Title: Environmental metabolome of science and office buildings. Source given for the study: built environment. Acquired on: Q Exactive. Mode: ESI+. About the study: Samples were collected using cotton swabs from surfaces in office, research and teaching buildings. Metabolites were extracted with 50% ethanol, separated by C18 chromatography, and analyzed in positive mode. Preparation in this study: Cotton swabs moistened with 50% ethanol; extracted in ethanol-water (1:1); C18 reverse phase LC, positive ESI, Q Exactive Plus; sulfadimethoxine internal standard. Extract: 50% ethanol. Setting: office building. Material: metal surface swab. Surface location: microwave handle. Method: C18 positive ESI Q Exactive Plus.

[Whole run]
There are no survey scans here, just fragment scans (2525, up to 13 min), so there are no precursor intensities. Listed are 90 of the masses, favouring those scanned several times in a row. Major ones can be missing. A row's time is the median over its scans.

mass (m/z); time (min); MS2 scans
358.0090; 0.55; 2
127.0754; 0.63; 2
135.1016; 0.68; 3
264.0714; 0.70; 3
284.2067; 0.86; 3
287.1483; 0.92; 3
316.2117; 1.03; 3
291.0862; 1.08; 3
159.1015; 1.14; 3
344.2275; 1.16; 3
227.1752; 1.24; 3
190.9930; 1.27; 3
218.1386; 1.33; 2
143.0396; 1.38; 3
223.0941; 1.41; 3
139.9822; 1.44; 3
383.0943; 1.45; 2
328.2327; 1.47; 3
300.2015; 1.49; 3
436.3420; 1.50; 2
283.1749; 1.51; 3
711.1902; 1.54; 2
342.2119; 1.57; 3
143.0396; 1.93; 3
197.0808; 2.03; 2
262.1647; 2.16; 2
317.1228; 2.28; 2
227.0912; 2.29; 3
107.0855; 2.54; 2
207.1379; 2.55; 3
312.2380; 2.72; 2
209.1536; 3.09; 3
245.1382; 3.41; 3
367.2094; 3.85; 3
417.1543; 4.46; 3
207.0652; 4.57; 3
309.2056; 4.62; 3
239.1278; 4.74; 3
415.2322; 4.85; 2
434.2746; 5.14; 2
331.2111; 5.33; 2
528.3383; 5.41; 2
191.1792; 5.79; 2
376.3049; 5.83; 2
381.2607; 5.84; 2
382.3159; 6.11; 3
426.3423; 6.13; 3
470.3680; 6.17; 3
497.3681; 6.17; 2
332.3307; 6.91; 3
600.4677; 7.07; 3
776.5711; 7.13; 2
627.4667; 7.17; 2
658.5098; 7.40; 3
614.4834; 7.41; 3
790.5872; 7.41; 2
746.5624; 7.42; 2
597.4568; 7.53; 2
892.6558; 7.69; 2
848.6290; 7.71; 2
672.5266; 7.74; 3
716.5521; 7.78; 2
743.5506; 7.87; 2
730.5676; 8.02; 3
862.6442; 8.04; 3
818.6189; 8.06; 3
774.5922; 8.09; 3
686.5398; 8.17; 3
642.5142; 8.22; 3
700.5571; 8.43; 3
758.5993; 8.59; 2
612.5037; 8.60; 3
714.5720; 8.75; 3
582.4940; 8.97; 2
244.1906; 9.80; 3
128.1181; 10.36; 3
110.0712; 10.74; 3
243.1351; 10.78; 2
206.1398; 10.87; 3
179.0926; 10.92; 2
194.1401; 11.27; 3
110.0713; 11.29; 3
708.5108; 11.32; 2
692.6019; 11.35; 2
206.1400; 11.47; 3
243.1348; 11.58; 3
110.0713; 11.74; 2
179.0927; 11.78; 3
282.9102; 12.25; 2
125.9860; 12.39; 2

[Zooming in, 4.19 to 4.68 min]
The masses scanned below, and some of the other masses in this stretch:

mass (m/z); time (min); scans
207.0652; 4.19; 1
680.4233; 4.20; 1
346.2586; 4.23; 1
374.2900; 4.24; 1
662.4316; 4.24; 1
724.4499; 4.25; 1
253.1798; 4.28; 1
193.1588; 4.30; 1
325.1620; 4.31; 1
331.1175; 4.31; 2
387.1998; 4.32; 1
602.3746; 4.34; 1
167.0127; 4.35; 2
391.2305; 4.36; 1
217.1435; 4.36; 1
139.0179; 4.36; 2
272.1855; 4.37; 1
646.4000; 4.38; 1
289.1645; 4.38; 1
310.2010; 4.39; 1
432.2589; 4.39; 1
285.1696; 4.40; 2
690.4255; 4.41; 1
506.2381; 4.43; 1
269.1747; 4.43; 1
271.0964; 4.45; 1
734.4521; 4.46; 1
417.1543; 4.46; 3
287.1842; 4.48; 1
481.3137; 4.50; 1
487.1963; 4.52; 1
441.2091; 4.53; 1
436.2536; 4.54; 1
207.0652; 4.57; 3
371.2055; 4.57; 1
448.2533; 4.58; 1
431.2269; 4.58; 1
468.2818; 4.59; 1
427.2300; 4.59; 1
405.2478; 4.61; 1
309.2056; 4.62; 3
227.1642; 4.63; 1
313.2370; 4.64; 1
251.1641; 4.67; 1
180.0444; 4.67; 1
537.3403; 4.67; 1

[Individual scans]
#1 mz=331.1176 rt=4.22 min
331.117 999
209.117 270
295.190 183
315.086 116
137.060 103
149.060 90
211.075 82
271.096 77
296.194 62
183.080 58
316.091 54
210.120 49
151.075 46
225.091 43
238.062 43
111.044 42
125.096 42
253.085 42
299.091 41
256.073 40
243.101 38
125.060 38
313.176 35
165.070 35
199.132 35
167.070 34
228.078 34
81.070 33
Ion C18H19O6+, likely [M+H]+ of C18H18O6; structure open. Estimated probability 0.85.
Assigned peaks:
- 331.117 precursor
- 315.086 C17H15O6+ (loss of CH4)
- 299.091 C17H15O5+ (loss of CH4O)
- 271.096 C16H15O4+ (loss of C2H4O2)
- 256.073 C15H12O4+•
- 253.085 C16H13O3+ (loss of C2H6O3)
- 243.101 C15H15O3+ (loss of C3H4O3)
- 238.062 C15H10O3+•
- 228.078 C14H12O3+•
- 225.091 C15H13O2+ (loss of C3H6O4)
- 211.075 C14H11O2+ (loss of C4H8O4)
- 183.080 C13H11O+ (loss of C5H8O5)
- 167.070 C9H11O3+ (loss of C9H8O3)
- 165.070 C13H9+ (loss of C5H10O6)
- 151.075 C9H11O2+ (loss of C9H8O4)
- 149.060 C9H9O2+ (loss of C9H10O4)
- 137.060 C8H9O2+ (loss of C10H10O4)
- 125.096 C8H13O+
- 125.060 C7H9O2+
- 111.044 C6H7O2+
- 81.070 C6H9+

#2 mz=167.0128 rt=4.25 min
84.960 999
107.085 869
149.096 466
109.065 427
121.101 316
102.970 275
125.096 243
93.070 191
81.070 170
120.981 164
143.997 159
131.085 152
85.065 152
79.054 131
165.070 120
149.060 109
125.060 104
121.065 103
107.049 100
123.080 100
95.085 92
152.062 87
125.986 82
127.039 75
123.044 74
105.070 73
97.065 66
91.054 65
Probably not a sample metabolite as such: calcium adduct ion, CaC5H7N2O2+. Estimated probability 0.54.

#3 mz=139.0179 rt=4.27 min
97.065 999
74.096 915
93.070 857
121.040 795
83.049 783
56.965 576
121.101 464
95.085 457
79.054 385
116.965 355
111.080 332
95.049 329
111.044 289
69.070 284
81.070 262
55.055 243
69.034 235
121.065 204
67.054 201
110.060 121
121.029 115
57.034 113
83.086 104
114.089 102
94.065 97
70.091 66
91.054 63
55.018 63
Low-mass fragments fit 55.055 C4H7+. No formula scored well. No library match.

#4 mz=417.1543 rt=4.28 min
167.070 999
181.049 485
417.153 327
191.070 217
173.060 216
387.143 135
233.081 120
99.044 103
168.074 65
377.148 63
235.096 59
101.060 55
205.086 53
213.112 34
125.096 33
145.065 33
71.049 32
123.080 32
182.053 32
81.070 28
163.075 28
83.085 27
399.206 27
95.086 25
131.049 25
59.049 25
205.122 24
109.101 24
[M+H-H2O]+ of C22H26O9; best candidate, uncertain: Ciwujiatone, COc1cc(C(=O)C2COC(c3cc(OC)c(O)c(OC)c3)C2CO)cc(OC)c1O. Estimated probability 0.57. Likely class: Furanoid lignans.
Ranked candidates for C22H26O9 [M+H-H2O]+:
- Ciwujiatone, COc1cc(C(=O)C2COC(c3cc(OC)c(O)c(OC)c3)C2CO)cc(OC)c1O (0.57)
- COc1cc(C2OCC3C2COC3(O)c2cc(OC)c(O)c(OC)c2)cc(OC)c1O (in silico) (0.03)
- something else (0.40)
Assigned peaks:
- 417.153 precursor
- 387.143 C21H23O7+ (loss of CH2O)
- 235.096 C13H15O4+ (loss of C9H10O4)
- 233.081 C13H13O4+ (loss of C9H12O4)
- 205.086 C12H13O3+
- 191.070 C11H11O3+
- 181.049 C9H9O4+
- 173.060 C11H9O2+
- 167.070 C9H11O3+
- 101.060 C5H9O2+
- 99.044 C5H7O2+

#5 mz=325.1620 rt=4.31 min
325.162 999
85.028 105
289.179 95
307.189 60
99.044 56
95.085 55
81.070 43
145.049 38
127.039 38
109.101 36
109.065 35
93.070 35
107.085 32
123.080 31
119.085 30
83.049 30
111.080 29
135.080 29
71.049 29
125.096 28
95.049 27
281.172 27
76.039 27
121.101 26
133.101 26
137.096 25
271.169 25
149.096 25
Ion formula probably C15H26NaO6+. Estimated probability 0.56.
Assigned peaks:
- 325.162 precursor
- 281.172 C14H26NaO4+ (loss of CO2)
- 149.096 C10H13O+
- 145.049 C6H9O4+ (loss of C9H17NaO2)
- 137.096 C9H13O+ (loss of C6H13NaO5)
- 135.080 C9H11O+
- 133.101 C10H13+
- 127.039 C6H7O3+ (loss of C9H19NaO3)
- 125.096 C8H13O+
- 123.080 C8H11O+
- 121.101 C9H13+
- 119.085 C9H11+
- 111.080 C7H11O+
- 109.101 C8H13+
- 109.065 C7H9O+
- 107.085 C8H11+
- 99.044 C5H7O2+
- 95.085 C7H11+
- 95.049 C6H7O+
- 93.070 C7H9+
- 85.028 C4H5O2+
- 83.049 C5H7O+
- 81.070 C6H9+
- 71.049 C4H7O+

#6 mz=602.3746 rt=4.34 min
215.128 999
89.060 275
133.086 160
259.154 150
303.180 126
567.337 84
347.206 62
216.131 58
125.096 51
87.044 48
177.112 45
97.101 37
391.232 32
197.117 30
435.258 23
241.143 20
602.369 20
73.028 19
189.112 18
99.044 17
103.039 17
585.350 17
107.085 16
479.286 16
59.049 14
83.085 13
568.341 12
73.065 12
Ion C27H56NO13+, likely [M+NH4]+ of C27H52O13; structure open. Estimated probability 0.98.
Ranked candidates for C27H52O13 [M+NH4]+:
- O=C(O)CCCCCCCC(=O)OCCOCCOCCOCCOCCOCCOCCOCCOCCO (in silico) (0.15)
- O=C(CCCCCCCC(=O)OCCOCCOCCOCCOCCO)OCCOCCOCCOCCO (in silico) (0.07)
- something else (0.78)
Assigned peaks:
- 602.369 precursor
- 567.337 C27H51O12+ (loss of H2O + NH3)
- 303.180 C15H27O6+
- 259.154 C13H23O5+
- 215.128 C11H19O4+
- 177.112 C8H17O4+
- 133.086 C6H13O3+
- 125.096 C8H13O+
- 89.060 C4H9O2+
- 87.044 C4H7O2+

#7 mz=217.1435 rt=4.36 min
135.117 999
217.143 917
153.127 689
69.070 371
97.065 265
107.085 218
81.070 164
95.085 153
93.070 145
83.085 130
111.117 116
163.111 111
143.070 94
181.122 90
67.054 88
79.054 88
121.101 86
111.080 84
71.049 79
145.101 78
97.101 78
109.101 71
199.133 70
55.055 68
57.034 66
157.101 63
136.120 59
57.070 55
The ion is C11H21O4+. Estimated probability 1.00.
Assigned peaks:
- 217.143 precursor
- 199.133 C11H19O3+ (loss of H2O)
- 181.122 C11H17O2+ (loss of 2 H2O)
- 163.111 C11H15O+ (loss of 3 H2O)
- 153.127 C10H17O+ (loss of CH2O2 + H2O)
- 145.101 C11H13+
- 143.070 C7H11O3+ (loss of C4H10O)
- 135.117 C10H15+
- 121.101 C9H13+
- 111.117 C8H15+ (loss of C3H6O4)
- 111.080 C7H11O+ (loss of C4H10O3)
- 109.101 C8H13+ (loss of C3H8O4)
- 107.085 C8H11+
- 97.101 C7H13+ (loss of C4H8O4)
- 97.065 C6H9O+ (loss of C5H12O3)
- 95.085 C7H11+ (loss of C4H10O4)
- 93.070 C7H9+
- 83.085 C6H11+ (loss of C5H10O4)
- 81.070 C6H9+ (loss of C5H12O4)
- 79.054 C6H7+
- 71.049 C4H7O+ (loss of C7H14O3)
- 69.070 C5H9+ (loss of C6H12O4)
- 67.054 C5H7+ (loss of C6H14O4)
- 57.070 C4H9+ (loss of C7H12O4)
- 57.034 C3H5O+ (loss of C8H16O3)
- 55.055 C4H7+ (loss of C7H14O4)

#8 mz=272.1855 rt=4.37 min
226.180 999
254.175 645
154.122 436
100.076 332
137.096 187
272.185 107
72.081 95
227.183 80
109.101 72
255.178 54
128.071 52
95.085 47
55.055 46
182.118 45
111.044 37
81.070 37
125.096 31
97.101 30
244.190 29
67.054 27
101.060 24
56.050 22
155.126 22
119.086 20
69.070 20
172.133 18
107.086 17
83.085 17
Ion C14H26NO4+, likely [M+H]+ of C14H25NO4; structure open. Estimated probability 0.82.
Assigned peaks:
- 272.185 precursor
- 254.175 C14H24NO3+ (loss of H2O)
- 226.180 C13H24NO2+ (loss of CH2O2)
- 182.118 C10H16NO2+ (loss of C4H10O2)
- 154.122 C9H16NO+ (loss of C5H10O3)
- 137.096 C9H13O+ (loss of C5H13NO3)
- 128.071 C6H10NO2+ (loss of C8H16O2)
- 109.101 C8H13+ (loss of C6H13NO4)
- 100.076 C5H10NO+ (loss of C9H16O3)
- 95.085 C7H11+ (loss of C7H15NO4)
- 72.081 C4H10N+
- 55.055 C4H7+

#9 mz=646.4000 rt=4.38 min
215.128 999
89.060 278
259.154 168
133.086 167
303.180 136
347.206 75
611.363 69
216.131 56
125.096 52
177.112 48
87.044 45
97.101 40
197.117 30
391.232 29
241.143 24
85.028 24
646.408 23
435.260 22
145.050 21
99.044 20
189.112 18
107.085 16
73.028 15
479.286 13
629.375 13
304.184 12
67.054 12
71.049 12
Ion C29H60NO14+, likely [M+NH4]+ of C29H56O14; structure open. Estimated probability 0.99.
Ranked candidates for C29H56O14 [M+NH4]+:
- O=C(O)CCCCCCCC(=O)OCCOCCOCCOCCOCCOCCOCCOCCOCCOCCO (in silico) (0.16)
- something else (0.84)
Assigned peaks:
- 611.363 C29H55O13+ (loss of H2O + NH3)
- 347.206 C17H31O7+
- 303.180 C15H27O6+
- 259.154 C13H23O5+
- 215.128 C11H19O4+
- 177.112 C8H17O4+
- 133.086 C6H13O3+
- 125.096 C8H13O+
- 89.060 C4H9O2+
- 87.044 C4H7O2+

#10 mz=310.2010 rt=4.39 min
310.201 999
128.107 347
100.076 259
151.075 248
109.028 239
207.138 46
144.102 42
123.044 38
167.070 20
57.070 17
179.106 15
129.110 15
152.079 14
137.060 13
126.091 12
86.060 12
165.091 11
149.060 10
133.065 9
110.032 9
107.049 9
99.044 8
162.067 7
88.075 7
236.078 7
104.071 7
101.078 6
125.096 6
The ion is C17H28NO4+. Estimated probability 1.00. Likely class: Phenol ethers.
Assigned peaks:
- 310.201 precursor
- 207.138 C13H19O2+ (loss of C4H9NO2)
- 179.106 C11H15O2+ (loss of C6H13NO2)
- 167.070 C9H11O3+ (loss of C8H17NO)
- 151.075 C9H11O2+ (loss of C8H17NO2)
- 144.102 C7H14NO2+ (loss of C10H14O2)
- 128.107 C7H14NO+ (loss of C10H14O3)
- 123.044 C7H7O2+ (loss of C10H21NO2)
- 109.028 C6H5O2+
- 100.076 C5H10NO+
- 57.070 C4H9+

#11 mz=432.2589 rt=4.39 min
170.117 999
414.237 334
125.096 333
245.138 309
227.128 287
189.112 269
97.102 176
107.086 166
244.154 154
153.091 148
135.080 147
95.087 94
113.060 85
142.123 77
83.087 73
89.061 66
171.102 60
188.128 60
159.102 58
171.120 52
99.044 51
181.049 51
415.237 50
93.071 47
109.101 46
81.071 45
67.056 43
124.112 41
Ion C21H38NO8+, likely [M+H]+ of C21H37NO8; structure open. Estimated probability 0.90.
Assigned peaks:
- 245.138 C12H21O5+ (loss of C9H17NO3)
- 244.154 C12H22NO4+ (loss of C9H16O4)
- 227.128 C12H19O4+
- 189.112 C9H17O4+
- 188.128 C9H18NO3+
- 181.049 C9H9O4+
- 171.102 C9H15O3+
- 170.117 C9H16NO2+
- 159.102 C8H15O3+
- 153.091 C9H13O2+
- 142.123 C8H16NO+
- 135.080 C9H11O+
- 125.096 C8H13O+
- 124.112 C8H14N+
- 113.060 C6H9O2+
- 109.101 C8H13+
- 107.086 C8H11+
- 99.044 C5H7O2+

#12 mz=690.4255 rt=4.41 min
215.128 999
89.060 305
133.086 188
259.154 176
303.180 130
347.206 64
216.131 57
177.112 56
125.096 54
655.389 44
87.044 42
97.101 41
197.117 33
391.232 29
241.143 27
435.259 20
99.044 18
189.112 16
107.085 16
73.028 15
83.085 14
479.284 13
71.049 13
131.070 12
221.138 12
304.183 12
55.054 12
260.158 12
Ion C31H64NO15+, likely [M+NH4]+ of C31H60O15; structure open. Estimated probability 0.97.
Ranked candidates for C31H60O15 [M+NH4]+:
- O=C(O)CCCCCCCC(=O)OCCOCCOCCOCCOCCOCCOCCOCCOCCOCCOCCO (in silico) (0.20)
- something else (0.80)
Assigned peaks:
- 655.389 C31H59O14+ (loss of H2O + NH3)
- 347.206 C17H31O7+
- 303.180 C15H27O6+
- 259.154 C13H23O5+
- 215.128 C11H19O4+
- 177.112 C8H17O4+
- 133.086 C6H13O3+
- 125.096 C8H13O+
- 97.101 C7H13+
- 89.060 C4H9O2+
- 87.044 C4H7O2+

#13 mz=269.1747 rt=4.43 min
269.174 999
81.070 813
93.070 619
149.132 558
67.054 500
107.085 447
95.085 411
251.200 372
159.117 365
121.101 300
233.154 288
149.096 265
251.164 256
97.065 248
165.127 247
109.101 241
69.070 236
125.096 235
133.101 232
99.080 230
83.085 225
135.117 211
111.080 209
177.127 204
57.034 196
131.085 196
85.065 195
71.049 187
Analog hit: FA 18:2;O3 | [M+H-H2O]+ | delta -42.0470 | -C3H6. Ion formula C15H25O4+. The formula is firmer than the structure.
Assigned peaks:
- 269.174 precursor
- 251.164 C15H23O3+ (loss of H2O)
- 233.154 C15H21O2+ (loss of 2 H2O)
- 177.127 C12H17O+ (loss of C3H8O3)
- 165.127 C11H17O+ (loss of C4H8O3)
- 159.117 C12H15+
- 149.132 C11H17+ (loss of C4H8O4)
- 149.096 C10H13O+ (loss of C5H12O3)
- 135.117 C10H15+ (loss of C5H10O4)
- 133.101 C10H13+ (loss of C5H12O4)
- 131.085 C10H11+
- 125.096 C8H13O+ (loss of C7H12O3)
- 121.101 C9H13+ (loss of C6H12O4)
- 111.080 C7H11O+ (loss of C8H14O3)
- 109.101 C8H13+ (loss of C7H12O4)
- 107.085 C8H11+ (loss of C7H14O4)
- 97.065 C6H9O+ (loss of C9H16O3)
- 95.085 C7H11+ (loss of C8H14O4)
- 93.070 C7H9+ (loss of C8H16O4)
- 83.085 C6H11+ (loss of C9H14O4)
- 81.070 C6H9+ (loss of C9H16O4)
- 69.070 C5H9+
- 67.054 C5H7+

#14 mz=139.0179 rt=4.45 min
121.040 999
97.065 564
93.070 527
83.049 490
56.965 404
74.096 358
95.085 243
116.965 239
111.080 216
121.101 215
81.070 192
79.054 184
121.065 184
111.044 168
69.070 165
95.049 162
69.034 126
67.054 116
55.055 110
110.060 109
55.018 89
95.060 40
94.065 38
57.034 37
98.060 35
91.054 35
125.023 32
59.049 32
Low-mass fragments fit 55.055 C4H7+. No formula scored well. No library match.

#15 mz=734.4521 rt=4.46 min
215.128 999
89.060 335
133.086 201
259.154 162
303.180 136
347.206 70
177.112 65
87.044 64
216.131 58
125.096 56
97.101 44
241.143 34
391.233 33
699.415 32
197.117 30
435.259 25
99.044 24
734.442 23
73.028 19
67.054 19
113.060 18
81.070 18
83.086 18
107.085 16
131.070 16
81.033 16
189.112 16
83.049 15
Ion C33H68NO16+, likely [M+NH4]+ of C33H64O16; structure open. Estimated probability 0.85.
Assigned peaks:
- 347.206 C17H31O7+
- 303.180 C15H27O6+
- 259.154 C13H23O5+
- 215.128 C11H19O4+
- 177.112 C8H17O4+
- 133.086 C6H13O3+
- 125.096 C8H13O+
- 97.101 C7H13+
- 89.060 C4H9O2+
- 87.044 C4H7O2+

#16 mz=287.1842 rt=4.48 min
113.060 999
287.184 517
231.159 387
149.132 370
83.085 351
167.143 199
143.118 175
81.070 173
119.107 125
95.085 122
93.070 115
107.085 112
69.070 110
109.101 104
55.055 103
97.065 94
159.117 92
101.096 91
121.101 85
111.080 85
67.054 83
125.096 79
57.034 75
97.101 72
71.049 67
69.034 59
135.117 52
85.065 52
Ion C15H27O5+, likely [M+H]+ of C15H26O5; structure open. Estimated probability 0.86.
Ranked candidates for C15H26O5 [M+H]+:
- 12-(oxiran-2-ylmethoxy)-12-oxododecanoic acid, O=C(O)CCCCCCCCCCC(=O)OCC1CO1 (0.11)
- O=C1CCCCCCCCCCC(=O)OC(CO)CO1 (in silico) (0.03)
- something else (0.86)
Assigned peaks:
- 287.184 precursor
- 231.159 C12H23O4+ (loss of C3H4O)
- 167.143 C11H19O+ (loss of C4H8O4)
- 159.117 C12H15+
- 149.132 C11H17+ (loss of C4H10O5)
- 135.117 C10H15+ (loss of C5H12O5)
- 125.096 C8H13O+ (loss of C7H14O4)
- 121.101 C9H13+ (loss of C6H14O5)
- 119.107 C6H15O2+ (loss of C9H12O3)
- 113.060 C6H9O2+ (loss of C9H18O3)
- 111.080 C7H11O+ (loss of C8H16O4)
- 109.101 C8H13+ (loss of C7H14O5)
- 107.085 C8H11+ (loss of C7H16O5)
- 101.096 C6H13O+ (loss of C9H14O4)
- 97.101 C7H13+ (loss of C8H14O5)
- 97.065 C6H9O+ (loss of C9H18O4)
- 95.085 C7H11+ (loss of C8H16O5)
- 93.070 C7H9+ (loss of C8H18O5)
- 85.065 C5H9O+
- 83.085 C6H11+
- 81.070 C6H9+
- 71.049 C4H7O+
- 69.070 C5H9+
- 69.034 C4H5O+
- 67.054 C5H7+
- 57.034 C3H5O+
- 55.055 C4H7+

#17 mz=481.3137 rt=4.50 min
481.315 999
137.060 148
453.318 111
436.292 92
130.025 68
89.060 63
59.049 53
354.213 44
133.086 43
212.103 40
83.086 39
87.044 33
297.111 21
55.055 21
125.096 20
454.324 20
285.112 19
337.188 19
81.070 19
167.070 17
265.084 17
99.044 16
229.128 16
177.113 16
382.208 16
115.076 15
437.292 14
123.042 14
Ion formula probably C25H46NaO7+. This spectrum alone may not be enough to confirm it. Estimated probability 0.65.
Assigned peaks:
- 481.315 precursor
- 453.318 C24H46NaO6+ (loss of CO)
- 167.070 C9H11O3+
- 137.060 C8H9O2+
- 125.096 C8H13O+
- 123.042 C5H8NaO2+
- 115.076 C6H11O2+
- 99.044 C5H7O2+
- 87.044 C4H7O2+
- 83.086 C6H11+
- 81.070 C6H9+
- 59.049 C3H7O+
- 55.055 C4H7+

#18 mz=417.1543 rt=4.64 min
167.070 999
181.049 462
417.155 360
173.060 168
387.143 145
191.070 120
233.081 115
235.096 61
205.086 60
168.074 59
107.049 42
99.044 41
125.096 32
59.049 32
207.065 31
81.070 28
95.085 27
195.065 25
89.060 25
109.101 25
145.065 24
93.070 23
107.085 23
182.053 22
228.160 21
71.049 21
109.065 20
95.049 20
[M+H-H2O]+ of C22H26O9; best candidate, uncertain: Ciwujiatone, COc1cc(C(=O)C2COC(c3cc(OC)c(O)c(OC)c3)C2CO)cc(OC)c1O. Estimated probability 0.57. Likely class: Furanoid lignans.
Ranked candidates for C22H26O9 [M+H-H2O]+:
- Ciwujiatone, COc1cc(C(=O)C2COC(c3cc(OC)c(O)c(OC)c3)C2CO)cc(OC)c1O (0.57)
- COc1cc(C2OCC3C2COC3(O)c2cc(OC)c(O)c(OC)c2)cc(OC)c1O (in silico) (0.03)
- something else (0.40)
Assigned peaks:
- 417.155 precursor
- 387.143 C21H23O7+ (loss of CH2O)
- 235.096 C13H15O4+ (loss of C9H10O4)
- 233.081 C13H13O4+ (loss of C9H12O4)
- 205.086 C12H13O3+
- 191.070 C11H11O3+
- 181.049 C9H9O4+
- 173.060 C11H9O2+
- 167.070 C9H11O3+
- 107.049 C7H7O+
- 99.044 C5H7O2+

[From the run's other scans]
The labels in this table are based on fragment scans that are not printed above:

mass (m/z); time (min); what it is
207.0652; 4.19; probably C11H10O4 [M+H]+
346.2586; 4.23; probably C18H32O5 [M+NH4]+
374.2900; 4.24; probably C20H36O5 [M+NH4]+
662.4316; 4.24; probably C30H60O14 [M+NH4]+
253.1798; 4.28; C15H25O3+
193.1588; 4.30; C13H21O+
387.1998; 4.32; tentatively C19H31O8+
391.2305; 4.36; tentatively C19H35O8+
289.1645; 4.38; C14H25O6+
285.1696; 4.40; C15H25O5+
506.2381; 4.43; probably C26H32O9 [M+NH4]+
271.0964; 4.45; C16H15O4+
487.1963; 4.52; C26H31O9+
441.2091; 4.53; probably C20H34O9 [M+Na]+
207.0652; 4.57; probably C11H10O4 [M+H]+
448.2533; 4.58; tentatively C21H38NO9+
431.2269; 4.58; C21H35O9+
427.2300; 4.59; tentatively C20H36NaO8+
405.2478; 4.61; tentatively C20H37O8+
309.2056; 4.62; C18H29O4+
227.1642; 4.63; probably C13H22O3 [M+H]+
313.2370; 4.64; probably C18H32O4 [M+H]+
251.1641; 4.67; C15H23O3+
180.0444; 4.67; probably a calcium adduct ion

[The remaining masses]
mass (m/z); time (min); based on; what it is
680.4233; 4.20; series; likely an ethoxylated polymer, one of a series with steps of C2H4O
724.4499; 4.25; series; likely an ethoxylated polymer, one of a series with steps of C2H4O
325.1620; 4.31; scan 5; tentatively C15H26NaO6+
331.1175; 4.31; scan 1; probably C18H18O6 [M+H]+
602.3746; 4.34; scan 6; probably C27H52O13 [M+NH4]+
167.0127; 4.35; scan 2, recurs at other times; probably a calcium adduct ion (perhaps background, or a peak's tail)
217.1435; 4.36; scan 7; C11H21O4+
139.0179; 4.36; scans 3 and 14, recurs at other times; unlabelled (perhaps background, or a peak's tail)
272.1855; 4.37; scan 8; probably C14H25NO4 [M+H]+
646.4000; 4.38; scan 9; probably C29H56O14 [M+NH4]+
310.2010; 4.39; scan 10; C17H28NO4+
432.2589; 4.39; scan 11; probably C21H37NO8 [M+H]+
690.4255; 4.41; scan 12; probably C31H60O15 [M+NH4]+
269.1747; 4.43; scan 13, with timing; probably [M+H-H2O]+ of the molecule that gives 287.1842 (C15H26O5)
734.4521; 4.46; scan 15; probably C33H64O16 [M+NH4]+
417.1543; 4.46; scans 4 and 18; tentatively Ciwujiatone, C22H26O9 [M+H-H2O]+
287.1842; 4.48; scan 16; probably C15H26O5 [M+H]+
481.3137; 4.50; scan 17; tentatively C25H46NaO7+
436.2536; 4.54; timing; probably [M+NH4]+ of the molecule that gives 441.2091 (C20H34O9)
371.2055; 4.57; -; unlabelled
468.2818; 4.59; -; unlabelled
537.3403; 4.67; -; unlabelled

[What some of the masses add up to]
- At 4.48 min, 2 masses probably come from one molecule, C15H26O5: 287.1842 [M+H]+ and 269.1747 [M+H-H2O]+.
- At 4.53 min, 2 masses probably come from one molecule, C20H34O9: 441.2091 [M+Na]+ and 436.2536 [M+NH4]+.